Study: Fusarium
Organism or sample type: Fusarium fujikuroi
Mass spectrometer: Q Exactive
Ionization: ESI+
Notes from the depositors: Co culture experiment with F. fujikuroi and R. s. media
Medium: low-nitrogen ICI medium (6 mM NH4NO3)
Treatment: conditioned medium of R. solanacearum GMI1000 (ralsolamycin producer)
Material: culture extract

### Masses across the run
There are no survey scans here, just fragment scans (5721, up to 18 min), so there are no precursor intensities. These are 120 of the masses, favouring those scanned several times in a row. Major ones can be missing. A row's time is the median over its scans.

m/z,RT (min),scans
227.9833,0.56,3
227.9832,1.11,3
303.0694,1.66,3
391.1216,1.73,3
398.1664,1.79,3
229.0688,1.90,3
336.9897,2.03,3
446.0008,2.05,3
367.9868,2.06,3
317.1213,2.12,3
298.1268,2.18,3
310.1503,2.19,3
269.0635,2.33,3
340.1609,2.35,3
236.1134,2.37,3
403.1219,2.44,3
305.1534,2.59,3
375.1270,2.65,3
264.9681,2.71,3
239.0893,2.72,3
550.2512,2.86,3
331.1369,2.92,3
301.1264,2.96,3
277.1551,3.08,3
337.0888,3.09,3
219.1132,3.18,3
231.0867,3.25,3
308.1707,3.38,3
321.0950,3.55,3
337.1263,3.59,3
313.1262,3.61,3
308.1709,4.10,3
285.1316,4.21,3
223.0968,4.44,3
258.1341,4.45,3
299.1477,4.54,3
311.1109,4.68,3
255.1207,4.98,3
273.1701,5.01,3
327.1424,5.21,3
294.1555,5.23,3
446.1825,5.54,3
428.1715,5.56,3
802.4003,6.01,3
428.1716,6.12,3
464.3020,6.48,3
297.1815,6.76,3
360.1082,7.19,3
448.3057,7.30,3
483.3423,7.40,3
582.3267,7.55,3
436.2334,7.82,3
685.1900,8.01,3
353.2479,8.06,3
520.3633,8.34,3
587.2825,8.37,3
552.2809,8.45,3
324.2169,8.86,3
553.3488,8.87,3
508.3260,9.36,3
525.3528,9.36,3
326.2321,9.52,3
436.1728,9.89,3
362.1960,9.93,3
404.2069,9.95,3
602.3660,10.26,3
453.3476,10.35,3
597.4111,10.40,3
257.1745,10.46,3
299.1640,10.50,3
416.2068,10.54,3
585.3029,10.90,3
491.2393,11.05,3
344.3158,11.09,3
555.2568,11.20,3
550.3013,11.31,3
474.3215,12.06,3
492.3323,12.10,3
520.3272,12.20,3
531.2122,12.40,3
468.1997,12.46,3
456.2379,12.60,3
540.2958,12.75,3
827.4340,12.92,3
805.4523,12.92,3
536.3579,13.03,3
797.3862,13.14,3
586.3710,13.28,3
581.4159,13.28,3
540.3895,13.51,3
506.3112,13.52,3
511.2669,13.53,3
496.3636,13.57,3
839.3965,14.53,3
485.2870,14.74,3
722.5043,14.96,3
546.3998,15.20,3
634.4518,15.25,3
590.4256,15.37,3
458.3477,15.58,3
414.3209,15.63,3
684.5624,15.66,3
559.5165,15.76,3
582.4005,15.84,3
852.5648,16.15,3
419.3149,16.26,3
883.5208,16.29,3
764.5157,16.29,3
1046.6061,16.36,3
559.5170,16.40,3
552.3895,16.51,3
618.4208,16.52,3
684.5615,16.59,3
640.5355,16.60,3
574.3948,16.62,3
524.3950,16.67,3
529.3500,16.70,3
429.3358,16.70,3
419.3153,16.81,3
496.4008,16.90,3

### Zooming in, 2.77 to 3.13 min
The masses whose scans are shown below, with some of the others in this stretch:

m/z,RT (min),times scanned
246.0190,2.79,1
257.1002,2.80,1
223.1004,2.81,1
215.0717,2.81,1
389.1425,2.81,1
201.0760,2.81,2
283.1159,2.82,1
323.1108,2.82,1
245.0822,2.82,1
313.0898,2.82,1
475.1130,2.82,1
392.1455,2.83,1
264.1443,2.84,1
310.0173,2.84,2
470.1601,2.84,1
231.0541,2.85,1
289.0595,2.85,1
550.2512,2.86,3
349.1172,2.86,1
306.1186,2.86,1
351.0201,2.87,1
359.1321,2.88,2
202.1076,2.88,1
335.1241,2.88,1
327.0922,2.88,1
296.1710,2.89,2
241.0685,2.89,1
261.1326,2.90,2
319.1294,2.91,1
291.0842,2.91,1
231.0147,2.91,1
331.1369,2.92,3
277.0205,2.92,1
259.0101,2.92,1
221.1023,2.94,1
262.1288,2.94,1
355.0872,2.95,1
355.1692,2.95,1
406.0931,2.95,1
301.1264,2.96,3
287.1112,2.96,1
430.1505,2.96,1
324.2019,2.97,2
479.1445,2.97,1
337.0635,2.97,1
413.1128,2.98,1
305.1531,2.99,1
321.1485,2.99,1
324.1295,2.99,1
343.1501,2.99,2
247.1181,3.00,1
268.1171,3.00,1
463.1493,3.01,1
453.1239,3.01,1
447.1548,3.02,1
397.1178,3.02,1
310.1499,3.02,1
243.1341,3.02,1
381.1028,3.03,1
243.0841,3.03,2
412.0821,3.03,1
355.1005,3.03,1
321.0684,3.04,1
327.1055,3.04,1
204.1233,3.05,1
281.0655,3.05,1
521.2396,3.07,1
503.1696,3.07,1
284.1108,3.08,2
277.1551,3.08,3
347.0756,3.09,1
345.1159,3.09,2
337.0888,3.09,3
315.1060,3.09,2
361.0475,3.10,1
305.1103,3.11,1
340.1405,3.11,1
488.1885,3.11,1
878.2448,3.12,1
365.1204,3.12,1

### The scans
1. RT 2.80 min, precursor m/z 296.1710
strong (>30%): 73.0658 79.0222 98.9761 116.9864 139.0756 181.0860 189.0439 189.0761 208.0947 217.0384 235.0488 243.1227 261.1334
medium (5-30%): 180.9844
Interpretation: C12H26NO7+; most likely C12H22O7 as [M+NH4]+. No structure assigned. Much of the strong signal is not assigned to this ion.

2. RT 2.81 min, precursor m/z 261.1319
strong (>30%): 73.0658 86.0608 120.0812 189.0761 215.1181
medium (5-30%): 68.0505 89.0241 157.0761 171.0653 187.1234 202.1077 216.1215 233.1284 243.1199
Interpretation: Fragments with one fitting formula: 120.0812 C8H10N+, 86.0608 C4H8NO+, 73.0658 C4H9O+, 68.0505 C4H6N+.

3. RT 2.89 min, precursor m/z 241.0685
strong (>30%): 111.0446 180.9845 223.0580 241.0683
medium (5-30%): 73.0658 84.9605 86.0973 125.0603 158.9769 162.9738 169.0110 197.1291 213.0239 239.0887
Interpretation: Neutral losses: H2O to 223.0580. Fragments with one fitting formula: 125.0603 C7H9O2+, 111.0446 C6H7O2+, 73.0658 C4H9O+.

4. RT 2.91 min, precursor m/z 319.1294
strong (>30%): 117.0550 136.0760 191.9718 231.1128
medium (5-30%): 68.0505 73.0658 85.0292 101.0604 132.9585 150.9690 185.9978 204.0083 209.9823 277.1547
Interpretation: Fragments with one fitting formula: 136.0760 C8H10NO+, 117.0550 C5H9O3+, 101.0604 C5H9O2+, 85.0292 C4H5O2+, 73.0658 C4H9O+.

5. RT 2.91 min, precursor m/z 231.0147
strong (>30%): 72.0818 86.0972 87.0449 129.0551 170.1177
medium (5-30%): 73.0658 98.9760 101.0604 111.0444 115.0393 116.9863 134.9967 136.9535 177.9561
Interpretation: Unassigned.

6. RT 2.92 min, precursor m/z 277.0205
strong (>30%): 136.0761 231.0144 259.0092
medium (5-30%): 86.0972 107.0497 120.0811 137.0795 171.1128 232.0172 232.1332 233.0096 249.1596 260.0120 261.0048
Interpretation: Not annotated.

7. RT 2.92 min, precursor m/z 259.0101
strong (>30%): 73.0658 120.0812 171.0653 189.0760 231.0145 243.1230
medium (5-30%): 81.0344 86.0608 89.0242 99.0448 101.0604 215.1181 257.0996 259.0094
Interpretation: Fragments with one fitting formula: 89.0242 C3H5O3+.

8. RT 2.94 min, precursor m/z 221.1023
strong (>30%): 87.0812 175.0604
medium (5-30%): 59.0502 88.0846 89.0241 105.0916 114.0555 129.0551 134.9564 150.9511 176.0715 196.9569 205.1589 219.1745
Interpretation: Ion formula probably C9H17O6+. This ion alone may not settle the call.
Annotated peaks: 59.0502: C3H7O+; 87.0812: C5H11O+; 89.0241: C3H5O3+; 105.0916: C5H13O2+; 129.0551: C6H9O3+; 175.0604: C7H11O5+

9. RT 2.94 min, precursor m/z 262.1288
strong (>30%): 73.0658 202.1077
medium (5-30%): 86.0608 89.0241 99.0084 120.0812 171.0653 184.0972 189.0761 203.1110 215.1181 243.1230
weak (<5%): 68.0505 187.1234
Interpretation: Ion formula probably C11H20NO6+. The call may need more than this one scan.
Annotated peaks: 68.0505: C4H6N+; 73.0658: C4H9O+; 86.0608: C4H8NO+; 89.0241: C3H5O3+; 99.0084: C4H3O3+; 120.0812: C8H10N+; 171.0653: C8H11O4+; 184.0972: C9H14NO3+; 189.0761: C8H13O5+; 202.1077: C9H16NO4+

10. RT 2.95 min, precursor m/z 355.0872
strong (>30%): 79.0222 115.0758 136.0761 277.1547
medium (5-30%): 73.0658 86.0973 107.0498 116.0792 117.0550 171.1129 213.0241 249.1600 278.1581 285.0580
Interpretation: Fragments with one fitting formula: 136.0761 C8H10NO+, 117.0550 C5H9O3+, 115.0758 C6H11O2+, 107.0498 C7H7O+, 86.0973 C5H12N+.

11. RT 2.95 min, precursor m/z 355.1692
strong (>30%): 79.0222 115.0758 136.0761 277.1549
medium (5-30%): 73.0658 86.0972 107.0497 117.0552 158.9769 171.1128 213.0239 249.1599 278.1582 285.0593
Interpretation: Ranked ion formulas (unconfirmed): C17H27N2O4S+ 0.13. Fragments with one fitting formula: 136.0761 C8H10NO+, 117.0552 C5H9O3+, 115.0758 C6H11O2+, 107.0497 C7H7O+, 86.0972 C5H12N+.

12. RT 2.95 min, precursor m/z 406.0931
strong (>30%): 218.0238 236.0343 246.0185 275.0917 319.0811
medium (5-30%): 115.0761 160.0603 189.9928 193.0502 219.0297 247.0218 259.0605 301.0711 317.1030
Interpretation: Ranked ion formulas (unconfirmed): C17H21NNaO7S+ 0.34. Fragments with one fitting formula: 115.0761 C6H11O2+.

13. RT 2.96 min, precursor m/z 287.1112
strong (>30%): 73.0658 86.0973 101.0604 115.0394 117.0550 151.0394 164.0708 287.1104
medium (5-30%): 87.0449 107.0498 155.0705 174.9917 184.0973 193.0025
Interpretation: Neutral losses: C5H8O4 to 155.0705. Fragments with one fitting formula: 117.0550 C5H9O3+, 115.0394 C5H7O3+, 107.0498 C7H7O+, 101.0604 C5H9O2+, 87.0449 C4H7O2+, 86.0973 C5H12N+.

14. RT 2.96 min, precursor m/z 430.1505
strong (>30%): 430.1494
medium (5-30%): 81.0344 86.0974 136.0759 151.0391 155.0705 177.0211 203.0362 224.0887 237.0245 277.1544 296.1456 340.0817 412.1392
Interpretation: Fragments with one fitting formula: 86.0974 C5H12N+, 81.0344 C5H5O+.

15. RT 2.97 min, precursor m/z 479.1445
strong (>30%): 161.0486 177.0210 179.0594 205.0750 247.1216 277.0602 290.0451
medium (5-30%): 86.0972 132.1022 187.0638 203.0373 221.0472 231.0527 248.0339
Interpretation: Fragments with one fitting formula: 132.1022 C6H14NO2+, 86.0972 C5H12N+.

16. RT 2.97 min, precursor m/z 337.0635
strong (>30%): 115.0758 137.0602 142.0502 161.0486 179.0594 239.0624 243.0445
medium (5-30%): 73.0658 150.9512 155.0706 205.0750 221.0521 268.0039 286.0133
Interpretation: Fragments with one fitting formula: 142.0502 C6H8NO3+, 115.0758 C6H11O2+, 73.0658 C4H9O+.

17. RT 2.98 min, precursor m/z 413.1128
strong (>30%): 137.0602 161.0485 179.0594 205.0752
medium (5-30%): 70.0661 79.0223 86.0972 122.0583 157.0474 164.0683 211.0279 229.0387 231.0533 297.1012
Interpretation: Fragments with one fitting formula: 86.0972 C5H12N+, 70.0661 C4H8N+.

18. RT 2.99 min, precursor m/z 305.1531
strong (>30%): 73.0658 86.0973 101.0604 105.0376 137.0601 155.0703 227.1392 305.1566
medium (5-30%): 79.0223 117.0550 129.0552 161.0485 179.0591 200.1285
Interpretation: Ranked ion formulas (unconfirmed): C13H25N2O4S+ 0.21. Fragments with one fitting formula: 129.0552 C6H9O3+, 117.0550 C5H9O3+, 101.0604 C5H9O2+, 86.0973 C5H12N+.

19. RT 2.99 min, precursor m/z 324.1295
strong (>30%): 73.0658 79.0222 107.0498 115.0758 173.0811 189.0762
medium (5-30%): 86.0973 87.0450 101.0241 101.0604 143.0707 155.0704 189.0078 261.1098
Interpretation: Ion formula probably C12H22NO9+. This scan alone may not settle the call.
Annotated peaks: 73.0658: C4H9O+; 87.0450: C4H7O2+; 101.0241: C4H5O3+; 101.0604: C5H9O2+; 107.0498: C7H7O+; 115.0758: C6H11O2+; 143.0707: C7H11O3+; 155.0704: C8H11O3+; 173.0811: C8H13O4+; 189.0762: C8H13O5+

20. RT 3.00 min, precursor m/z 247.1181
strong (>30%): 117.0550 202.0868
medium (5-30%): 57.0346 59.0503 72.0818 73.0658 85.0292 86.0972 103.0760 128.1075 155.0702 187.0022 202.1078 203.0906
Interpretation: Fragments with one fitting formula: 128.1075 C7H14NO+, 117.0550 C5H9O3+, 103.0760 C5H11O2+, 86.0972 C5H12N+, 85.0292 C4H5O2+.

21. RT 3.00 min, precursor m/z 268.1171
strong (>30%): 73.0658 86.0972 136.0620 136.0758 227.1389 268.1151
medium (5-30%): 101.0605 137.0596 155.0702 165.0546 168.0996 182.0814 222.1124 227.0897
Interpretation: Neutral losses: CH2O2 to 222.1124, C5H8O4 to 136.0758. Fragments with one fitting formula: 101.0605 C5H9O2+, 86.0972 C5H12N+, 73.0658 C4H9O+.

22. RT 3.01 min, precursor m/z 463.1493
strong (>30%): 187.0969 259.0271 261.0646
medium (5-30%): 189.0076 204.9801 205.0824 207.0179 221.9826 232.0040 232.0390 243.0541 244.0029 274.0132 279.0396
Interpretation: Ranked ion formulas (unconfirmed): C17H27N4O9S+ 0.20.

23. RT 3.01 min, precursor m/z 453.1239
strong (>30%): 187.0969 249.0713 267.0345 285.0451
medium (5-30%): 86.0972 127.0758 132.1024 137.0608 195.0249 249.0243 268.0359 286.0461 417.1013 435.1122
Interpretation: Fragments with one fitting formula: 137.0608 C8H9O2+, 132.1024 C6H14NO2+, 127.0758 C7H11O2+, 86.0972 C5H12N+.

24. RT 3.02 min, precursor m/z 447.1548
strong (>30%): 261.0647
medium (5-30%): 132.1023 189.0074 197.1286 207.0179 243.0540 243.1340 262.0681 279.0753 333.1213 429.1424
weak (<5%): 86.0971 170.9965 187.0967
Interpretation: Ranked ion formulas (unconfirmed): C17H27N4O8S+ 0.11. Fragments with one fitting formula: 132.1023 C6H14NO2+.

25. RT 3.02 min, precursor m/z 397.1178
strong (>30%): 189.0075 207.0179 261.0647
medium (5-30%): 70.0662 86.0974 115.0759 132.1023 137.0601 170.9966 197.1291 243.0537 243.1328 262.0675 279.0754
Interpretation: Ranked ion formulas (unconfirmed): C16H21N4O6S+ 0.34. Fragments with one fitting formula: 132.1023 C6H14NO2+, 115.0759 C6H11O2+, 86.0974 C5H12N+.

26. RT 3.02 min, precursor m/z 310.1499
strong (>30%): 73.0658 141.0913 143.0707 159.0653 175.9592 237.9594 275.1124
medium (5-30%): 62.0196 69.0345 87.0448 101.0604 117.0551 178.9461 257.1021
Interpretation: Ranked ion formulas (unconfirmed): C12H24NO8+ 0.38. Fragments with one fitting formula: 143.0707 C7H11O3+, 141.0913 C8H13O2+, 117.0551 C5H9O3+, 101.0604 C5H9O2+, 87.0448 C4H7O2+.

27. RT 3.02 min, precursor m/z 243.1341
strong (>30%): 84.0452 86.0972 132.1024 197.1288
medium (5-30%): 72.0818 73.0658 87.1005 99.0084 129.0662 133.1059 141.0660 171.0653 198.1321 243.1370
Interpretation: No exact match. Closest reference: Pyroglutamylvaline, CC(C)C(NC(=O)C1CCC(=O)N1)C(=O)O ([M+H]+ 229.1183), shifted by +14.0157 (+CH2). 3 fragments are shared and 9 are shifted. That gives C11H18N2O4 ([M+H]+). Most simply one more CH2 (methylated form or homolog), position undetermined. The scaffold is a hypothesis.
Annotated peaks: 72.0818: C4H10N+; 84.0452: C4H6NO+; 86.0972: C5H12N+; 129.0662: C5H9N2O2+; 132.1024: C6H14NO2+; 197.1288: C10H17N2O2+; 243.1370: precursor

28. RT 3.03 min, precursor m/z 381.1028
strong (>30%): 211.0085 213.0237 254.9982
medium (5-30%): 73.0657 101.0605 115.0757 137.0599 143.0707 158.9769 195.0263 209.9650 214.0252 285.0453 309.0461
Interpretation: Ranked ion formulas (unconfirmed): C14H21O12+ 0.90. Top candidate: [M+H]+ of C14H20O12. Under C14H21O12+: peaks explained: 309.0461 C10H13O11+, 285.0453 C8H13O11+, 254.9982 C6H7O11+, 213.0237 C5H9O9+, 211.0085 C5H7O9+, 143.0707 C7H11O3+, 137.0599 C8H9O2+, 115.0757 C6H11O2+, 101.0605 C5H9O2+, 73.0657 C4H9O+.

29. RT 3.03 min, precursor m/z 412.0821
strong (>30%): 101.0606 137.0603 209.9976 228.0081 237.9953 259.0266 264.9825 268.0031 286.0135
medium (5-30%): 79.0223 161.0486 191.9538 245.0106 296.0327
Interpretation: Fragments with one fitting formula: 101.0606 C5H9O2+.

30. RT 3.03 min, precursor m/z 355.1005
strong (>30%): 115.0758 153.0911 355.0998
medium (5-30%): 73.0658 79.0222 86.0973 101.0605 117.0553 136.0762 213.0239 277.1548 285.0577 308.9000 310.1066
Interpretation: Fragments with one fitting formula: 136.0762 C8H10NO+, 117.0553 C5H9O3+, 115.0758 C6H11O2+, 101.0605 C5H9O2+, 86.0973 C5H12N+, 73.0658 C4H9O+.

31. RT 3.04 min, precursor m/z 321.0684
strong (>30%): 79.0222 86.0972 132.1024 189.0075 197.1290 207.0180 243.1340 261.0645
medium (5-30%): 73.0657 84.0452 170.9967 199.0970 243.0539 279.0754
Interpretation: Fragments with one fitting formula: 86.0972 C5H12N+, 84.0452 C4H6NO+, 73.0657 C4H9O+.

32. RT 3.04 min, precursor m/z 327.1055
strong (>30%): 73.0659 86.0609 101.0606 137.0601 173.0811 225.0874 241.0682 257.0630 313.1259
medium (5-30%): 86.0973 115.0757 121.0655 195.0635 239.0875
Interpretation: Neutral losses: C5H8O4 to 195.0635. Fragments with one fitting formula: 121.0655 C8H9O+, 115.0757 C6H11O2+, 101.0606 C5H9O2+, 86.0973 C5H12N+, 86.0609 C4H8NO+.

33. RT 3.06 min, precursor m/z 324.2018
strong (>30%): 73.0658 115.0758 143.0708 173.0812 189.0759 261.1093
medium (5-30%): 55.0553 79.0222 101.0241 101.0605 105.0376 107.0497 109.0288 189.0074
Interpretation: Ion formula probably C14H30NO7+. This ion alone may not settle the call.
Annotated peaks: 55.0553: C4H7+; 73.0658: C4H9O+; 101.0241: C4H5O3+; 101.0605: C5H9O2+; 107.0497: C7H7O+; 109.0288: C6H5O2+; 115.0758: C6H11O2+; 143.0708: C7H11O3+; 173.0812: C8H13O4+

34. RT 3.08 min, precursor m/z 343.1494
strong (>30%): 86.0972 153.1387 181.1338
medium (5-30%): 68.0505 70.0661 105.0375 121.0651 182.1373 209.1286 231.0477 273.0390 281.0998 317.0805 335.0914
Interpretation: Ranked ion formulas (unconfirmed): C15H23N2O7+ 0.26. Fragments with one fitting formula: 153.1387 C9H17N2+, 121.0651 C8H9O+, 86.0972 C5H12N+, 70.0661 C4H8N+.

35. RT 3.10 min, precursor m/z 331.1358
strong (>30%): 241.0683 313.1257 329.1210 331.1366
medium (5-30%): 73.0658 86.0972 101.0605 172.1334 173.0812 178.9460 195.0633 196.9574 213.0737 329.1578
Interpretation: Neutral losses: H2O to 313.1257. Fragments with one fitting formula: 101.0605 C5H9O2+, 86.0972 C5H12N+, 73.0658 C4H9O+.

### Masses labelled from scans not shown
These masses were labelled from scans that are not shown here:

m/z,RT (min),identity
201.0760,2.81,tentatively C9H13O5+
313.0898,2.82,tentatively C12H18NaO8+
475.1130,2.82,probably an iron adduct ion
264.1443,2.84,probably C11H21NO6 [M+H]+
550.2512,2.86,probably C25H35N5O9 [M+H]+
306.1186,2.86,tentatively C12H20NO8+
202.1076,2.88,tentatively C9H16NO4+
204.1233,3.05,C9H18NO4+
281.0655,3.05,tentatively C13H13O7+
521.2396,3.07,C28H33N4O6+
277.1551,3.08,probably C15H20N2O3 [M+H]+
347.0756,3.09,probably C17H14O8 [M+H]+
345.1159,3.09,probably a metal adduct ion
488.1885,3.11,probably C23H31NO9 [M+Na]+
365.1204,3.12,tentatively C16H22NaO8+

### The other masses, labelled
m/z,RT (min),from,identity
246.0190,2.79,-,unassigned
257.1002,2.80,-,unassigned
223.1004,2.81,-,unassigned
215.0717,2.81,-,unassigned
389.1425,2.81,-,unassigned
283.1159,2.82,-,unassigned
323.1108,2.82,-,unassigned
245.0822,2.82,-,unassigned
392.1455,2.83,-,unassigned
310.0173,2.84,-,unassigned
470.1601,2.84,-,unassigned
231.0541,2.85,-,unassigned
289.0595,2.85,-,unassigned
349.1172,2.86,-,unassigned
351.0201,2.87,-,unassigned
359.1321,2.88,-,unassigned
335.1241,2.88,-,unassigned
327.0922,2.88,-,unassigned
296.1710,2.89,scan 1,probably C12H22O7 [M+NH4]+ (the spectrum may be mixed)
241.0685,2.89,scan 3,unassigned
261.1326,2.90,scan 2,unassigned
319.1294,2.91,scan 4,unassigned
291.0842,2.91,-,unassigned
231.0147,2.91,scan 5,unassigned
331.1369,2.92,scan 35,unassigned
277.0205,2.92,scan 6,unassigned
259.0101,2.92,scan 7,unassigned
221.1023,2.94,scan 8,tentatively C9H17O6+
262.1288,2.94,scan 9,tentatively C11H20NO6+
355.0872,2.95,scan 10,unassigned
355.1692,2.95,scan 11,unassigned
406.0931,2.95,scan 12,unassigned
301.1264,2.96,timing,probably [M+Na]+ of the molecule that gives 296.1710 (C12H22O7)
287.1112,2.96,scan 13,unassigned
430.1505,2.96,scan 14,unassigned
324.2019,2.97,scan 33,tentatively C14H30NO7+
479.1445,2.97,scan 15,unassigned
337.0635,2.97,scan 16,unassigned
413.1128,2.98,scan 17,unassigned
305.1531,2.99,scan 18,unassigned
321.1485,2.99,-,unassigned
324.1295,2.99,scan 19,tentatively C12H22NO9+
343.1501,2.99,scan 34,unassigned
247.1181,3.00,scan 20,unassigned
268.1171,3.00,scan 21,unassigned
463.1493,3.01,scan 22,unassigned
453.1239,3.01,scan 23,unassigned
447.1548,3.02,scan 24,unassigned
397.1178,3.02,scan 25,unassigned
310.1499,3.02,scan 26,unassigned
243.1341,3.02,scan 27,probably C11H18N2O4 [M+H]+
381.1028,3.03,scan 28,unassigned
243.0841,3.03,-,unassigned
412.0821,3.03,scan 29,unassigned
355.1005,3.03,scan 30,unassigned
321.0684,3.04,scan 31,unassigned
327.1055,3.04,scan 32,unassigned
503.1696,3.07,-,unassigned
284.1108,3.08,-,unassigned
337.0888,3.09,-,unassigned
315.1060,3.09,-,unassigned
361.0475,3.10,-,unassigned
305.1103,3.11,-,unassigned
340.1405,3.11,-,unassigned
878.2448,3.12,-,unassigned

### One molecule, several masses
- At 2.89 min, 2 masses probably come from one molecule, C12H22O7: 296.1710 [M+NH4]+ and 301.1264 [M+Na]+.